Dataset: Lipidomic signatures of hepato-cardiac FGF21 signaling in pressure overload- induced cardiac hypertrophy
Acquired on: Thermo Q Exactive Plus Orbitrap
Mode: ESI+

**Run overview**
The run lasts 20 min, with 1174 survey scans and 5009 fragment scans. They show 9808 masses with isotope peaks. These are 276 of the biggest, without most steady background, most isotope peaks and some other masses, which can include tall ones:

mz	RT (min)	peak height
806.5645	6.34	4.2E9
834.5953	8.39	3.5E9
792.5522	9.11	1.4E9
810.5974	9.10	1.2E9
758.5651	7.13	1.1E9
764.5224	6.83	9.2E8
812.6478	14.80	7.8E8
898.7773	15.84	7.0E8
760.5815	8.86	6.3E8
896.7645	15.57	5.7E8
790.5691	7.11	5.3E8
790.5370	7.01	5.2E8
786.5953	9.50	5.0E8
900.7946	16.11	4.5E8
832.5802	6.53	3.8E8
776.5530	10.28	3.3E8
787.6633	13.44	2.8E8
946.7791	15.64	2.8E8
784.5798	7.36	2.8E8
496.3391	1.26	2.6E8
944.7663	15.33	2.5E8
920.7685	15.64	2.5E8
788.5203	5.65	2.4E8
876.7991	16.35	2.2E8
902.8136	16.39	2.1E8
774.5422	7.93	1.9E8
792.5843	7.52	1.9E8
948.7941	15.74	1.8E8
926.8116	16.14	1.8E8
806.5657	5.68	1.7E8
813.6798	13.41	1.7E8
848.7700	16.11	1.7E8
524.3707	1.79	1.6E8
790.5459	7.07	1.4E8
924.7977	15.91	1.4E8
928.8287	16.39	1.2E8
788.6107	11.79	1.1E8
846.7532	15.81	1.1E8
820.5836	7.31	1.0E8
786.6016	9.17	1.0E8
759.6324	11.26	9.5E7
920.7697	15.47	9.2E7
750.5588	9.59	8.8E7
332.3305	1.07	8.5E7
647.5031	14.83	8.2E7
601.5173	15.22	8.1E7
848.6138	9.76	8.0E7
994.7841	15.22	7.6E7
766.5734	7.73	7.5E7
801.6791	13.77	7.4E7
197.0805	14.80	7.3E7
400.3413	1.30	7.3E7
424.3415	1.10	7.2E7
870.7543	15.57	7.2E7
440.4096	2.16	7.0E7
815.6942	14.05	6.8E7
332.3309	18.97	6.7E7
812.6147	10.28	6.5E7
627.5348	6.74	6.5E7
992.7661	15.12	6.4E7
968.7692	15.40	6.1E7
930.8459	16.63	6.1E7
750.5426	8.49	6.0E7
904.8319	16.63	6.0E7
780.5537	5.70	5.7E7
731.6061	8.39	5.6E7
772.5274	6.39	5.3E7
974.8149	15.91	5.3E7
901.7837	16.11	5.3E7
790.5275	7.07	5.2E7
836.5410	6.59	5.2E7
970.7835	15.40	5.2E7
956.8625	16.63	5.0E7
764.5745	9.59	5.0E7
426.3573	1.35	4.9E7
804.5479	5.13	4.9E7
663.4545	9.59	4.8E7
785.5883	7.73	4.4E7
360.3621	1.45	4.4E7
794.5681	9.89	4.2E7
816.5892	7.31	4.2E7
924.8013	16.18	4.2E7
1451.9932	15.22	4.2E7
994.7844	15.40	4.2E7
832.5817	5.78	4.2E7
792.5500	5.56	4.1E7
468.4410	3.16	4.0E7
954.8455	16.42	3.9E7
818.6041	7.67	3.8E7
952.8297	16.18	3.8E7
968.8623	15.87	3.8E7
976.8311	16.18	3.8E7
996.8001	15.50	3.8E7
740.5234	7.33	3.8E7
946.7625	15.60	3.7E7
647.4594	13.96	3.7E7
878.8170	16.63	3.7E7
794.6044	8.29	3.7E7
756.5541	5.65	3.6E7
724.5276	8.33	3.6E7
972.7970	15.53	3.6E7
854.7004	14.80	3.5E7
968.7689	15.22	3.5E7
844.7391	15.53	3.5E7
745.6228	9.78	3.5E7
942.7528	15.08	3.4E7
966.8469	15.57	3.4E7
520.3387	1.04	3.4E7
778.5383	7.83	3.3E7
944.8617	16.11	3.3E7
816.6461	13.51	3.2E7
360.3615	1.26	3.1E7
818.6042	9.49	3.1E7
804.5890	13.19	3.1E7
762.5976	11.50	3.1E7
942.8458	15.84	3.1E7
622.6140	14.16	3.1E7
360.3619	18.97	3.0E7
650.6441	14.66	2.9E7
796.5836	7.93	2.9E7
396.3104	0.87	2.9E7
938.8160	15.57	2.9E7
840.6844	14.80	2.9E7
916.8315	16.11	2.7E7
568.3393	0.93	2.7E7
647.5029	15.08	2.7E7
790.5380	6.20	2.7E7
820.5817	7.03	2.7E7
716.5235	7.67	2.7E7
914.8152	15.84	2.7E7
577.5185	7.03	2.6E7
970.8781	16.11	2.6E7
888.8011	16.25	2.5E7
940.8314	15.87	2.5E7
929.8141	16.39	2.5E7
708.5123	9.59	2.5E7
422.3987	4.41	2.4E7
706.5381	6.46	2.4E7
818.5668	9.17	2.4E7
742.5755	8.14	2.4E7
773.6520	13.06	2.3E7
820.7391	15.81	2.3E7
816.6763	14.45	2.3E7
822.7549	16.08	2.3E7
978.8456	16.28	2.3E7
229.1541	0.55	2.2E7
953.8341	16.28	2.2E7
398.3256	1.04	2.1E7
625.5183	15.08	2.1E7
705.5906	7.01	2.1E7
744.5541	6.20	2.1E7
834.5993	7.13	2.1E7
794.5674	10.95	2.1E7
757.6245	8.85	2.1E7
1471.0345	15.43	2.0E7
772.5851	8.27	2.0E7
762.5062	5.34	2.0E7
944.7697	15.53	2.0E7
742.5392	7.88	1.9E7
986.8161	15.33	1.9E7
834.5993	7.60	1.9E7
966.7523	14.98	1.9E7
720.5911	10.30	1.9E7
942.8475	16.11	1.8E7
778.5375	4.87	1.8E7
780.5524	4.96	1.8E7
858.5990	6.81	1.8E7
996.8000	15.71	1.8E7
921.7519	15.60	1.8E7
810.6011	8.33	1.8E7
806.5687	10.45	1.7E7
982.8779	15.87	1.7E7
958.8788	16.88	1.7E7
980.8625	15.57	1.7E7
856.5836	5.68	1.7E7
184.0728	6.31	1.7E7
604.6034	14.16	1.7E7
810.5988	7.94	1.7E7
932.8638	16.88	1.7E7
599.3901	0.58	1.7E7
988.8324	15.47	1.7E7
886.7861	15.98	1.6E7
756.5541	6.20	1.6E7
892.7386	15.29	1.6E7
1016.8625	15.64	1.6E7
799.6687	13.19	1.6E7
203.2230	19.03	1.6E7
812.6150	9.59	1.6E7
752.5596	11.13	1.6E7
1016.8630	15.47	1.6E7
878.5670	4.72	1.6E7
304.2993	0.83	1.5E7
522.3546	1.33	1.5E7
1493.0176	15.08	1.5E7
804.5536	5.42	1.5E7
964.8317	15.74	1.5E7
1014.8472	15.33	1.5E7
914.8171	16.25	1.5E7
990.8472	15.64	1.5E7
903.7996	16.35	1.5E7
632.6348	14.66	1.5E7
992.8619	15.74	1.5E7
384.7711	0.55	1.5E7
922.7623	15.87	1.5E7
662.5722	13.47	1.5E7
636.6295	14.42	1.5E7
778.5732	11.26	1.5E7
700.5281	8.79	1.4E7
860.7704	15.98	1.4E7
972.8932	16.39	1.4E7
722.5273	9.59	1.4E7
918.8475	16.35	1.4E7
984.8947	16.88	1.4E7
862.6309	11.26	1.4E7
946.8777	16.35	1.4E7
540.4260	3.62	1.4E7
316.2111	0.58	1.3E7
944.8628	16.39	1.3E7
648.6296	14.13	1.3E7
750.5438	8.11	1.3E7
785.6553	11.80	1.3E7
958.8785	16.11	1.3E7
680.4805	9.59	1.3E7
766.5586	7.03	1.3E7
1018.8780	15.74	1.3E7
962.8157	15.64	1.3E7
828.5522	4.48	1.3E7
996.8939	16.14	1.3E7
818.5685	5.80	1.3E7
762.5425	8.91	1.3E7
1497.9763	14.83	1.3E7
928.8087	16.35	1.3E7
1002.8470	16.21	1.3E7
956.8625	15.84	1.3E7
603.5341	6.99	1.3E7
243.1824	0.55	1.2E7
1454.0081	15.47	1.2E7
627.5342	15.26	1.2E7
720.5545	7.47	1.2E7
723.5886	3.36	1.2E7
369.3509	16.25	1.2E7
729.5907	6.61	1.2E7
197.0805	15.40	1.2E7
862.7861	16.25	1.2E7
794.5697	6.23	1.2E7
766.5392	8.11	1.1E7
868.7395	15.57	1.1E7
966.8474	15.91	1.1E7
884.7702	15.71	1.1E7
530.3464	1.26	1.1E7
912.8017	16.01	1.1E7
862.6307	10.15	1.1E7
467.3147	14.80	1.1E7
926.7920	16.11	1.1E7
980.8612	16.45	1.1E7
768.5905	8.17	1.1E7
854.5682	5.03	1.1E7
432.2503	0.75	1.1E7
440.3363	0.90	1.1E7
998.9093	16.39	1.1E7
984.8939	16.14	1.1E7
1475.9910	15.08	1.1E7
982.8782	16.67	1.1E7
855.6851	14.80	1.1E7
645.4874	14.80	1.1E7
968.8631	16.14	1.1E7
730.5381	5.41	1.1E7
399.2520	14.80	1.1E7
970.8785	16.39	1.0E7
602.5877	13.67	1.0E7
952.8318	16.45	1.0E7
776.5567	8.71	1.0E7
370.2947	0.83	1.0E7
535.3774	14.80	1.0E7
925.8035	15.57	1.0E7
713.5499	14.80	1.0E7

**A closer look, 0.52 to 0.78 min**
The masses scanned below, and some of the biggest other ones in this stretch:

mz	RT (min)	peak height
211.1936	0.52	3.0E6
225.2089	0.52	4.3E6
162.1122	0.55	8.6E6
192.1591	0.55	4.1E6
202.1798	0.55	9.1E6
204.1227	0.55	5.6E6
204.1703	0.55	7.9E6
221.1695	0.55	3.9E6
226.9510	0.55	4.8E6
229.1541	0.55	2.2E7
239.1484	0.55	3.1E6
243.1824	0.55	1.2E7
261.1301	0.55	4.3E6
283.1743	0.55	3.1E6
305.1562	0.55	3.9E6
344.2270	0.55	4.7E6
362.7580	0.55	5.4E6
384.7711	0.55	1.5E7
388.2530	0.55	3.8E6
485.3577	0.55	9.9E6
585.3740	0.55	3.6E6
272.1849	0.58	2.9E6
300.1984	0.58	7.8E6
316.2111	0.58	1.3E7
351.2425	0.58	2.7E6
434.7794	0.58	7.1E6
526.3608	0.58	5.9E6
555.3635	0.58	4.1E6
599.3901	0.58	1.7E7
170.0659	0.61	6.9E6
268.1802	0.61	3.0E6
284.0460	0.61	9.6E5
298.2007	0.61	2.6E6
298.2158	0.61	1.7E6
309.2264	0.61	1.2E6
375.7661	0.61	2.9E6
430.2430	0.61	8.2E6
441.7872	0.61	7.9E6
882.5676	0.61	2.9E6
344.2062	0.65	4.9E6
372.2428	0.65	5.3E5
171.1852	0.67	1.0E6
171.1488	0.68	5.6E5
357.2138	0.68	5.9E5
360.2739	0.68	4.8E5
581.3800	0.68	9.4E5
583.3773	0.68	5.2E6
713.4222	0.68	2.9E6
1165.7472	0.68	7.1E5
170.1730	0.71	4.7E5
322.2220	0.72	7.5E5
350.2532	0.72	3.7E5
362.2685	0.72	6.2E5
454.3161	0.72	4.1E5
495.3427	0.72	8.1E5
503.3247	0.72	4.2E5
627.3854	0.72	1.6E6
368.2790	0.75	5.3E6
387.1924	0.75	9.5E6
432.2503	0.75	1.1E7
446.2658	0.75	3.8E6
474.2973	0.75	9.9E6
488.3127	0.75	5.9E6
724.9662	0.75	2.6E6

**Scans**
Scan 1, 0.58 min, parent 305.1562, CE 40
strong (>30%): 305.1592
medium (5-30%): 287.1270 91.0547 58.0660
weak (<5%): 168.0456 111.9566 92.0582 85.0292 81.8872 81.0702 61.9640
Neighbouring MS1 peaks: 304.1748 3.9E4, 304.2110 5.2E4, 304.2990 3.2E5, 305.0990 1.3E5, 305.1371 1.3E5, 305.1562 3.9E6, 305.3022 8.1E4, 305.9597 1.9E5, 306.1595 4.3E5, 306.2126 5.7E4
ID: Ion formula C12H26NaO7+; adduct and structure open. Another ion of the same compound would help confirm this.

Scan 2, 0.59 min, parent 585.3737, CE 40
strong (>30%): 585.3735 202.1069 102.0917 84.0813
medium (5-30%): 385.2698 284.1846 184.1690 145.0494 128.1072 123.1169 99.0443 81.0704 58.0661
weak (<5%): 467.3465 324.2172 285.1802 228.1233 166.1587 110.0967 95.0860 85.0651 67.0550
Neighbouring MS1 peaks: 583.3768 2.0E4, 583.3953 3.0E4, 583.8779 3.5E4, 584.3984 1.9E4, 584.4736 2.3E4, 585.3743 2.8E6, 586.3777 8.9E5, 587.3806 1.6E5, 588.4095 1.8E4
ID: Tentative composition C30H53N2O9+. Confidence 0.69.
Fragment ions:
58.0661: C3H8N+
81.0704: C6H9+
84.0813: C5H10N+
99.0443: C5H7O2+
102.0917: C5H12NO+
123.1169: C9H15+
128.1072: C7H14NO+
145.0494: C6H9O4+
184.1690: C11H22NO+
202.1069: C9H16NO4+
385.2698: C20H37N2O5+
585.3735: C30H53N2O9+ precursor
Candidates for C30H52N2O9 [M+H]+, with the chance of each:
0.10 CC1(C)CC(OC(=O)CCC(=O)OC2CC(C)(C)N(CCOC(=O)CCC(=O)O)C(C)(C)C2)CC(C)(C)N1CCO (in silico)
0.90 other

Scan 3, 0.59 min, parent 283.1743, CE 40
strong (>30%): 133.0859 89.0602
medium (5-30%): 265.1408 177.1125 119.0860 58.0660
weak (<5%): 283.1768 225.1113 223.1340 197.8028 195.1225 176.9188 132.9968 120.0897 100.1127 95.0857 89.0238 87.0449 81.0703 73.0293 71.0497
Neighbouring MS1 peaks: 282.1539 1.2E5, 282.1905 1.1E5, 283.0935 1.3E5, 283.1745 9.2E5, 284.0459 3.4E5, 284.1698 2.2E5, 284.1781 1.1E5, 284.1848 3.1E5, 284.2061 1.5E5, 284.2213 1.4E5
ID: Level 3: C12H26O7 | [M+H]+ | Hexaethylene glycol or isomer | OCCOCCOCCOCCOCCOCCO.
Fragment ions:
87.0449: C4H7O2+
89.0602: C4H9O2+
133.0859: C6H13O3+
177.1125: C8H17O4+
195.1225: C8H19O5+ (loss of C4H8O2)
283.1768: C12H27O7+ precursor

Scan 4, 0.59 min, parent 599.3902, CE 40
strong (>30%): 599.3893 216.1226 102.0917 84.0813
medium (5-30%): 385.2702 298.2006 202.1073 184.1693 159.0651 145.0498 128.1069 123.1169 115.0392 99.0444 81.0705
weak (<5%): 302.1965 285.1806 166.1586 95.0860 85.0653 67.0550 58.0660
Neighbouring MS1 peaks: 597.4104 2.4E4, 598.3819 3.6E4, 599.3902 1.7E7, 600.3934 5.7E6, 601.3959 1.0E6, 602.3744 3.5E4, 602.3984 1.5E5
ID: Ranked ion formulas (unconfirmed): C31H55N2O9+, score 0.18. Fragments with one fitting formula: 123.1169 C9H15+, 115.0392 C5H7O3+, 84.0813 C5H10N+, 81.0705 C6H9+. Possible markers: 84.0813 (lysine or pipecolate immonium).

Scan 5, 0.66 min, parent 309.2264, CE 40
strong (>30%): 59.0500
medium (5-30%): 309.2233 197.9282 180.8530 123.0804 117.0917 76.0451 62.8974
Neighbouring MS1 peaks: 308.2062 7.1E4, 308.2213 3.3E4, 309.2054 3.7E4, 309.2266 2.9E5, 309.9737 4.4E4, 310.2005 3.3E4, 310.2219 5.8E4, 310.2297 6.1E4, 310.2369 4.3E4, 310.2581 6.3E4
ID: [M+H]+ of C15H32O6, probably PPG (5), CC(O)COC(C)COC(C)COC(C)COC(C)CO. Confidence 0.76.
Fragment ions:
59.0500: C3H7O+
117.0917: C6H13O2+
123.0804: C8H11O+
Candidates for C15H32O6 [M+H]+, with the chance of each:
0.76 PPG (5), CC(O)COC(C)COC(C)COC(C)COC(C)CO
0.24 other

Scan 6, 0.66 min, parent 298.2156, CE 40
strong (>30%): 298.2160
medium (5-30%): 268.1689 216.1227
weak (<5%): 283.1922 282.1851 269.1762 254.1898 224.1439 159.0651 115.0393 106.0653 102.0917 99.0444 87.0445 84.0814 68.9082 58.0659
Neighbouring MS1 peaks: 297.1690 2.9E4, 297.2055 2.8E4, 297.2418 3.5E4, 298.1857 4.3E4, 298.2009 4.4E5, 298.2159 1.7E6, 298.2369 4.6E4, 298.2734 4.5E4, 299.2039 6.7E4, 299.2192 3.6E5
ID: Ranked ion formulas (unconfirmed): C20H28NO+, score 0.85. If right, neutral C20H27NO, [M+H]+. Assuming C20H28NO+: assigned product ions: 268.1689 C18H22NO+, 254.1898 C18H24N+, 224.1439 C16H18N+, 106.0653 C7H8N+, 84.0814 C5H10N+, 58.0659 C3H8N+.

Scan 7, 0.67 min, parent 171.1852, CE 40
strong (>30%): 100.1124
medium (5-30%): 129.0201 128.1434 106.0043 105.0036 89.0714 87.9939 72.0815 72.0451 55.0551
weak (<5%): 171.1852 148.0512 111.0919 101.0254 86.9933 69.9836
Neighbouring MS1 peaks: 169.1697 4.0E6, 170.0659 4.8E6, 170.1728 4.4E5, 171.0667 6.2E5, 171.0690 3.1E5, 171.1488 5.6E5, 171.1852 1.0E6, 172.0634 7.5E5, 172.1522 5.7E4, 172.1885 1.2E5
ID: Ion C10H23N2+, likely [M+H]+ of C10H22N2; structure open. Confidence 0.86. The spectrum may be mixed.
Fragment ions:
55.0551: C4H7+
72.0815: C4H10N+ (loss of C6H13N)
100.1124: C6H14N+ (loss of C4H9N)
128.1434: C8H18N+ (loss of C2H5N)
171.1852: C10H23N2+ precursor

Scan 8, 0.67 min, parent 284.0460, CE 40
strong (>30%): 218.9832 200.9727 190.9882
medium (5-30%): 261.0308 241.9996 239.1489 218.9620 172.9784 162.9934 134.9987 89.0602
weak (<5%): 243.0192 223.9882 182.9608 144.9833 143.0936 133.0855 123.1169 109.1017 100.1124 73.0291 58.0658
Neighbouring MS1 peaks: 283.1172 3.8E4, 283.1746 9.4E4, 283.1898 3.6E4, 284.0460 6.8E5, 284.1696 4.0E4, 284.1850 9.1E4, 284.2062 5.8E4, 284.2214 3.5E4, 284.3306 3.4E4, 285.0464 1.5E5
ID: Losses from the precursor: C3H6 to 241.9996. Fragments with one fitting formula: 89.0602 C4H9O2+.

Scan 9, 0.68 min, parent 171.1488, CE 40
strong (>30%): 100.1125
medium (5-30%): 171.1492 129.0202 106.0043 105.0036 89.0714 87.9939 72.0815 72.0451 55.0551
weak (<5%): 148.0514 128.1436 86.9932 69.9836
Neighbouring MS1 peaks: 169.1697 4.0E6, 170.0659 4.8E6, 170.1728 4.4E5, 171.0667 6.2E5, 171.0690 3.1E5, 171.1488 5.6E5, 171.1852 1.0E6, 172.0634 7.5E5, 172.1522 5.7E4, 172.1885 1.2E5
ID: Ion C9H19N2O+, likely [M+H]+ of C9H18N2O; structure open. Confidence 0.81. The spectrum may be mixed.
Fragment ions:
55.0551: C4H7+
72.0451: C3H6NO+ (loss of C6H13N)
72.0815: C4H10N+ (loss of C5H9NO)
89.0714: C3H9N2O+ (loss of C6H10)
100.1125: C6H14N+ (loss of C3H5NO)
128.1436: C8H18N+ (loss of HNCO)
171.1492: C9H19N2O+ precursor

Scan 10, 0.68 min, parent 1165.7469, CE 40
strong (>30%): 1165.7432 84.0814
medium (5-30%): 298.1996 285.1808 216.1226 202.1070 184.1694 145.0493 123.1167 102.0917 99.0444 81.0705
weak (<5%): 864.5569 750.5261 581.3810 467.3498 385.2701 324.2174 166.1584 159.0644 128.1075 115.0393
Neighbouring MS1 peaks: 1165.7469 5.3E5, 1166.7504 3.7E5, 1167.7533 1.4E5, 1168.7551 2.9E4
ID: Fragments with one fitting formula: 123.1167 C9H15+, 115.0393 C5H7O3+, 84.0814 C5H10N+, 81.0705 C6H9+. Possible markers: 84.0814 (lysine or pipecolate immonium).

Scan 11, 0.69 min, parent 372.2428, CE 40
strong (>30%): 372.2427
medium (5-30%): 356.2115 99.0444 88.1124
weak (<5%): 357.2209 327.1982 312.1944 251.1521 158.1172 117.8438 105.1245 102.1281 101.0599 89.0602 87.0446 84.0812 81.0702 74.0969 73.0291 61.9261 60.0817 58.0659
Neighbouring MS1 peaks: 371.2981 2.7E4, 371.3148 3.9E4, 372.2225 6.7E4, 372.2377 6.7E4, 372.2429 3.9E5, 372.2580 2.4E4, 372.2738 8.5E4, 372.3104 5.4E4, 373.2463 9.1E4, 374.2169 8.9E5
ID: [M]+ of C25H30N3, probably Gentian violet cation, CN(C)c1ccc(C(=C2C=CC(=[N+](C)C)C=C2)c2ccc(N(C)C)cc2)cc1. Confidence 0.81. Likely class: Benzene and substituted derivatives.
Fragment ions:
58.0659: C3H8N+
60.0817: C3H10N+
74.0969: C4H12N+
81.0702: C6H9+
84.0812: C5H10N+
88.1124: C5H14N+
102.1281: C6H16N+
356.2115: C24H26N3+ (loss of CH4)
357.2209: C24H27N3+•
372.2427: C25H30N3+ precursor
Candidates, with the chance of each:
0.81 Gentian violet cation, CN(C)c1ccc(C(=C2C=CC(=[N+](C)C)C=C2)c2ccc(N(C)C)cc2)cc1 as [M]+
0.06 methylrosaniline, CN(C)c1ccc(C(O)(c2ccc(N(C)C)cc2)c2ccc(N(C)C)cc2)cc1 as [M+H-H2O]+
0.13 other

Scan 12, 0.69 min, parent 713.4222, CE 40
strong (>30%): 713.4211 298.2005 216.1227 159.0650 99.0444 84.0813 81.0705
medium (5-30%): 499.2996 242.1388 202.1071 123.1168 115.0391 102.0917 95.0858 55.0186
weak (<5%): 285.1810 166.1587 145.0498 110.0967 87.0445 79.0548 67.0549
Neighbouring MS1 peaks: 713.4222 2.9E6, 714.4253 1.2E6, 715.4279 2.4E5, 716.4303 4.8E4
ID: Tentative composition C36H61N2O12+. Confidence 0.67.
Fragment ions:
55.0186: C3H3O+
67.0549: C5H7+
81.0705: C6H9+
84.0813: C5H10N+
87.0445: C4H7O2+
95.0858: C7H11+
99.0444: C5H7O2+
102.0917: C5H12NO+
115.0391: C5H7O3+
123.1168: C9H15+
145.0498: C6H9O4+
159.0650: C7H11O4+
202.1071: C9H16NO4+
216.1227: C10H18NO4+
242.1388: C12H20NO4+
285.1810: C14H25N2O4+
298.2005: C16H28NO4+
713.4211: C36H61N2O12+ precursor

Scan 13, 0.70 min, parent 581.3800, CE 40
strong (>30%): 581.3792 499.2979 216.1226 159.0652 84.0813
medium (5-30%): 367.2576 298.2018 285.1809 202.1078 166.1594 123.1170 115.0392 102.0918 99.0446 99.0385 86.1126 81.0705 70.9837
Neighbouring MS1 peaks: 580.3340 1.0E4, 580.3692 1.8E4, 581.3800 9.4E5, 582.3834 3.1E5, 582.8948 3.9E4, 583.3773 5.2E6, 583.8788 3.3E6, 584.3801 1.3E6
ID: Fragments with one fitting formula: 166.1594 C11H20N+, 123.1170 C9H15+, 115.0392 C5H7O3+, 84.0813 C5H10N+, 81.0705 C6H9+. Possible markers: 84.0813 (lysine or pipecolate immonium).

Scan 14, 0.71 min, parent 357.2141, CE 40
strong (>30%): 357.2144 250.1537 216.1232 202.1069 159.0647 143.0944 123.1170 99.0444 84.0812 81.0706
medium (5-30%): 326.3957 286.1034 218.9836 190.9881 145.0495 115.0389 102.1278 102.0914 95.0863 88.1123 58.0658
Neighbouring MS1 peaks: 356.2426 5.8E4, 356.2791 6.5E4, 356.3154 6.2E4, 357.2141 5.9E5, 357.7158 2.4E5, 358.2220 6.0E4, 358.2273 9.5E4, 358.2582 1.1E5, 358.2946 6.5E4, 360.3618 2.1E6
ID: Tentative composition C16H29N4O5+. The call may need more than this one scan. Confidence 0.59.
Fragment ions:
58.0658: C3H8N+
81.0706: C6H9+
84.0812: C5H10N+
88.1123: C5H14N+
95.0863: C7H11+
99.0444: C5H7O2+
102.0914: C5H12NO+
102.1278: C6H16N+
115.0389: C5H7O3+
123.1170: C9H15+
145.0495: C6H9O4+
216.1232: C10H18NO4+
357.2144: C16H29N4O5+ precursor

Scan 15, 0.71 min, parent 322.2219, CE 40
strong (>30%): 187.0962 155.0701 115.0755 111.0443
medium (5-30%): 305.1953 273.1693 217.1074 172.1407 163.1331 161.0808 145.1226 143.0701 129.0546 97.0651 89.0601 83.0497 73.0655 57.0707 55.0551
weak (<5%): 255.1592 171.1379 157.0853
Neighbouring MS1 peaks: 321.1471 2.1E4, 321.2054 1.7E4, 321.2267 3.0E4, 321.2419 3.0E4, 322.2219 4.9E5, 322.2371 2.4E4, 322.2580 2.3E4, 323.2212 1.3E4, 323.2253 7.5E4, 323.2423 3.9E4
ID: Ion formula C15H32NO6+; adduct and structure open. Confidence 1.00.
Fragment ions:
55.0551: C4H7+
57.0707: C4H9+
73.0655: C4H9O+
83.0497: C5H7O+
89.0601: C4H9O2+
97.0651: C6H9O+
111.0443: C6H7O2+
115.0755: C6H11O2+
129.0546: C6H9O3+
143.0701: C7H11O3+
145.1226: C8H17O2+
155.0701: C8H11O3+
161.0808: C7H13O4+
163.1331: C8H19O3+
171.1379: C10H19O2+
255.1592: C14H23O4+
273.1693: C14H25O5+
305.1953: C15H29O6+ (loss of NH3)

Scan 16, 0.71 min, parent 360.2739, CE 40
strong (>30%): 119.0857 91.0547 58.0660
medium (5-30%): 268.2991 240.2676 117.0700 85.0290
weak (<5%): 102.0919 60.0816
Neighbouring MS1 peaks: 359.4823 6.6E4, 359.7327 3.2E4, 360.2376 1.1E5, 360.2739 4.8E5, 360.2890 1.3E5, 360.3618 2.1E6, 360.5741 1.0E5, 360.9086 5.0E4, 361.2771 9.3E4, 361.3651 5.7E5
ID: Tentative composition C19H38NO5+. Confidence 0.66. The spectrum may be mixed.
Fragment ions:
58.0660: C3H8N+
85.0290: C4H5O2+
91.0547: C7H7+
117.0700: C9H9+
119.0857: C9H11+

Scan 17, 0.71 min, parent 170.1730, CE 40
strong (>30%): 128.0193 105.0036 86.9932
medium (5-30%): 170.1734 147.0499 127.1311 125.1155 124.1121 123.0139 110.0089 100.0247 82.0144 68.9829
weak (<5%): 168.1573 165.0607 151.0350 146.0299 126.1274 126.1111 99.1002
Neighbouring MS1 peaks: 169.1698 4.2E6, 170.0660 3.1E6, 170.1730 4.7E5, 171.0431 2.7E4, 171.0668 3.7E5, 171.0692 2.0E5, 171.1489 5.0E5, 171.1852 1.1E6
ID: Tentative composition C10H21N2+. What was isolated is the M+1 isotope of that ion. The spectrum may be mixed.

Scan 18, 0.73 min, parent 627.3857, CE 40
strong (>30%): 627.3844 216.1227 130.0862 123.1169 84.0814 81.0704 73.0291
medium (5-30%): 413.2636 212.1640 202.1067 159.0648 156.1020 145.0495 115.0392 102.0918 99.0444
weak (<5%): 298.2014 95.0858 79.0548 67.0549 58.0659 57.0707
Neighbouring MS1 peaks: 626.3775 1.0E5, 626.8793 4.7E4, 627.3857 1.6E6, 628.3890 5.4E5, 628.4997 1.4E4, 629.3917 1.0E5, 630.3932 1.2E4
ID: Ranked ion formulas (unconfirmed): C32H55N2O10+, score 0.54. Assuming C32H55N2O10+: fragments: 298.2014 C16H28NO4+, 216.1227 C10H18NO4+, 212.1640 C12H22NO2+, 159.0648 C7H11O4+, 156.1020 C8H14NO2+, 145.0495 C6H9O4+, 130.0862 C6H12NO2+, 123.1169 C9H15+, 115.0392 C5H7O3+, 102.0918 C5H12NO+, 99.0444 C5H7O2+, 95.0858 C7H11+, 84.0814 C5H10N+, 81.0704 C6H9+, 79.0548 C6H7+, 73.0291 C3H5O2+, 67.0549 C5H7+, 58.0659 C3H8N+, 57.0707 C4H9+.

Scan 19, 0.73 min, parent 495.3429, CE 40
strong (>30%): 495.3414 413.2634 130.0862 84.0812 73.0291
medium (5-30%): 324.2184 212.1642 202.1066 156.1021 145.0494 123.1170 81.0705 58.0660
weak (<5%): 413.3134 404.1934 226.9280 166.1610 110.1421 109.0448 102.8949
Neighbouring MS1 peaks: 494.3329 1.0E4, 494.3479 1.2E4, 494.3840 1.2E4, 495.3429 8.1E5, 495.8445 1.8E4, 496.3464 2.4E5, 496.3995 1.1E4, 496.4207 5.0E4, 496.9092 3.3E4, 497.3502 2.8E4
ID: Ranked ion formulas (unconfirmed): C27H47N2O6+, score 0.52. Assuming C27H47N2O6+: assigned ions: 413.2634 C21H37N2O6+, 324.2184 C18H30NO4+, 212.1642 C12H22NO2+, 156.1021 C8H14NO2+, 145.0494 C6H9O4+, 130.0862 C6H12NO2+, 123.1170 C9H15+, 84.0812 C5H10N+, 81.0705 C6H9+, 73.0291 C3H5O2+, 58.0660 C3H8N+.

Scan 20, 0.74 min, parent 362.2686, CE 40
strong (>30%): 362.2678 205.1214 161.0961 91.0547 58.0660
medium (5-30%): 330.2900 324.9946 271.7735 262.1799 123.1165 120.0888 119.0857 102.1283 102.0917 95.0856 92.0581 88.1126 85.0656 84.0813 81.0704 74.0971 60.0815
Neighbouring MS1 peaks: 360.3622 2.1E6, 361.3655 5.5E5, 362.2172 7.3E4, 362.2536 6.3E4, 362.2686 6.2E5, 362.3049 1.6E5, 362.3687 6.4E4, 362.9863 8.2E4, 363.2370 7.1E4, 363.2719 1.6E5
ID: Tentative composition C22H36NO3+. Confidence 0.66.
Fragment ions:
58.0660: C3H8N+
60.0815: C3H10N+
74.0971: C4H12N+
81.0704: C6H9+
84.0813: C5H10N+
85.0656: C5H9O+
88.1126: C5H14N+
91.0547: C7H7+
95.0856: C7H11+
102.0917: C5H12NO+
102.1283: C6H16N+
119.0857: C9H11+
123.1165: C9H15+
161.0961: C11H13O+
262.1799: C16H24NO2+
362.2678: C22H36NO3+ precursor

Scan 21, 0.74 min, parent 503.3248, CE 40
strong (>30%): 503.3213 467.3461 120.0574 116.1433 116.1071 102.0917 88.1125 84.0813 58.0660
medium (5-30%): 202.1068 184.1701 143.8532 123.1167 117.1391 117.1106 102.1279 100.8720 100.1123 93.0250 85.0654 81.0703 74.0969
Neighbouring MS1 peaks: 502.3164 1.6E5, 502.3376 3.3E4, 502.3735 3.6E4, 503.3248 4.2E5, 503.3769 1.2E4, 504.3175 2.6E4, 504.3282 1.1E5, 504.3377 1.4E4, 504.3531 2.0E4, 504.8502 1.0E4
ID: Fragments with one fitting formula: 123.1167 C9H15+, 117.1391 C6H17N2+, 116.1433 C7H18N+, 102.1279 C6H16N+, 100.1123 C6H14N+, 88.1125 C5H14N+, 85.0654 C5H9O+, 84.0813 C5H10N+, 81.0703 C6H9+, 74.0969 C4H12N+, 58.0660 C3H8N+. Possible markers: 84.0813 (lysine or pipecolate immonium).

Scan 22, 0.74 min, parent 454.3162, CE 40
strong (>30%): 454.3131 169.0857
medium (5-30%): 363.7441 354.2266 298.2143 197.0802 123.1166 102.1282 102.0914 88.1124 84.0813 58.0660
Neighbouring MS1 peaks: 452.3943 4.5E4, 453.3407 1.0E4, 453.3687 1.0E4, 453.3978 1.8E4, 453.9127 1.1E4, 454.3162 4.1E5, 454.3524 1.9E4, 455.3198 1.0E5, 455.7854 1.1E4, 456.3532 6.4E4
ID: Ranked ion formulas (unconfirmed): C25H44NO6+, score 0.77. Assuming C25H44NO6+: assigned ions: 354.2266 C19H32NO5+, 197.0802 C10H13O4+, 169.0857 C9H13O3+, 123.1166 C9H15+, 102.1282 C6H16N+, 102.0914 C5H12NO+, 88.1124 C5H14N+, 84.0813 C5H10N+, 58.0660 C3H8N+.

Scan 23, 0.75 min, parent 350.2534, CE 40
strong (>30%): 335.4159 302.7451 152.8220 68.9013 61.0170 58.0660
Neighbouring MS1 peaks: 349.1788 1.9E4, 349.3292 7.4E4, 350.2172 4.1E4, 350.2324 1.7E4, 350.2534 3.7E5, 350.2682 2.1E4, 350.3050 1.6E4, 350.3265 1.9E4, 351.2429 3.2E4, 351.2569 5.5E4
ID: Tentative composition C18H32N5O2+. Another ion of the same compound would help confirm this. Much of the strong signal is not assigned to this ion.

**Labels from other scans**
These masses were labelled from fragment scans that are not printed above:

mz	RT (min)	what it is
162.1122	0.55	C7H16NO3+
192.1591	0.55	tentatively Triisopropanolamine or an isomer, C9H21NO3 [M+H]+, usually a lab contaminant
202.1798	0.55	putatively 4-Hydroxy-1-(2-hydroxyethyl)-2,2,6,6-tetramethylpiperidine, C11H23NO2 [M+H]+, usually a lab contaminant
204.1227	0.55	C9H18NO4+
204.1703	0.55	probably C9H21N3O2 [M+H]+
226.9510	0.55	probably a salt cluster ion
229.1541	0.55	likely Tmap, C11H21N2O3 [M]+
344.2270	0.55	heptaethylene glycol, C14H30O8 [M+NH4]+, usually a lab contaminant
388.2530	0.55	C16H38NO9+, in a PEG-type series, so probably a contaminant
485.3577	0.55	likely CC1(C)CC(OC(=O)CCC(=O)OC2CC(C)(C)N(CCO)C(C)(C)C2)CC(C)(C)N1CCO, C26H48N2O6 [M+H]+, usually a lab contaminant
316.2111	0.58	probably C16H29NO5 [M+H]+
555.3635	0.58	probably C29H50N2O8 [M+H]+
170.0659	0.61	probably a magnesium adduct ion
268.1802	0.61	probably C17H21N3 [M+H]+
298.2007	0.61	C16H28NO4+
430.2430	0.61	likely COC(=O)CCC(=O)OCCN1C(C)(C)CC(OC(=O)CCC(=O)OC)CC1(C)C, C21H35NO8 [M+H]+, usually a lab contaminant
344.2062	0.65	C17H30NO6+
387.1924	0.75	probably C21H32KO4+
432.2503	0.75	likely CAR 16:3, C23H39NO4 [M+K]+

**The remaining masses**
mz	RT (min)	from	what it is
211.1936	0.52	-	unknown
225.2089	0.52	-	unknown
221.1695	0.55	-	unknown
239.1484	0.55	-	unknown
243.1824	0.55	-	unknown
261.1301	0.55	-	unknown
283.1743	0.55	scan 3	tentatively Hexaethylene glycol or an isomer, C12H26O7 [M+H]+, usually a lab contaminant
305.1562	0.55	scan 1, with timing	probably [M+Na]+ of the molecule that gives 283.1743 (tentatively Hexaethylene glycol or an isomer), usually a lab contaminant
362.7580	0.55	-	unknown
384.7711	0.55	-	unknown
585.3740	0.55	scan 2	tentatively C30H53N2O9+
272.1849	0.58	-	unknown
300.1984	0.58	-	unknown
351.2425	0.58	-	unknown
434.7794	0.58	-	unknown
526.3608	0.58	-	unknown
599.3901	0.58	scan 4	unknown
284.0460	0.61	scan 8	unknown
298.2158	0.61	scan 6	unknown
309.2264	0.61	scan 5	likely PPG (5), C15H32O6 [M+H]+, usually a lab contaminant
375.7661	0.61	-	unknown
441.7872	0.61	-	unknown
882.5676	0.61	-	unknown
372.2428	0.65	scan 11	likely Gentian violet cation, C25H30N3 [M]+, usually a lab contaminant
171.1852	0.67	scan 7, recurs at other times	probably C10H22N2 [M+H]+ (the spectrum may be mixed) (perhaps background, or a peak's tail)
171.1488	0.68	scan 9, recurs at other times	probably C9H18N2O [M+H]+ (the spectrum may be mixed) (perhaps background, or a peak's tail)
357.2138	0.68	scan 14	tentatively C16H29N4O5+
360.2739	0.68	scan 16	tentatively C19H38NO5+ (the spectrum may be mixed)
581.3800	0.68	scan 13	unknown
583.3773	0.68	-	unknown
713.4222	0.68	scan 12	tentatively C36H61N2O12+
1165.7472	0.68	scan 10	unknown
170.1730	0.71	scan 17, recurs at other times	perhaps an isotope peak of C10H21N2+ (perhaps background, or a peak's tail)
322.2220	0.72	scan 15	C15H32NO6+
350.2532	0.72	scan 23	tentatively C18H32N5O2+ (the spectrum may be mixed)
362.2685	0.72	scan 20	tentatively C22H36NO3+
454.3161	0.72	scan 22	unknown
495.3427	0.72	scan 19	unknown
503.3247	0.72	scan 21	unknown
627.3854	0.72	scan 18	unknown
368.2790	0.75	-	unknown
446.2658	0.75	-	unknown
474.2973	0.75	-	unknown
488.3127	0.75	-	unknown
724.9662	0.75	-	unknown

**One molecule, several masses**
- At 0.55 min, 2 masses probably come from one molecule, tentatively Hexaethylene glycol or an isomer (C12H26O7), usually a lab contaminant: 283.1743 [M+H]+ and 305.1562 [M+Na]+.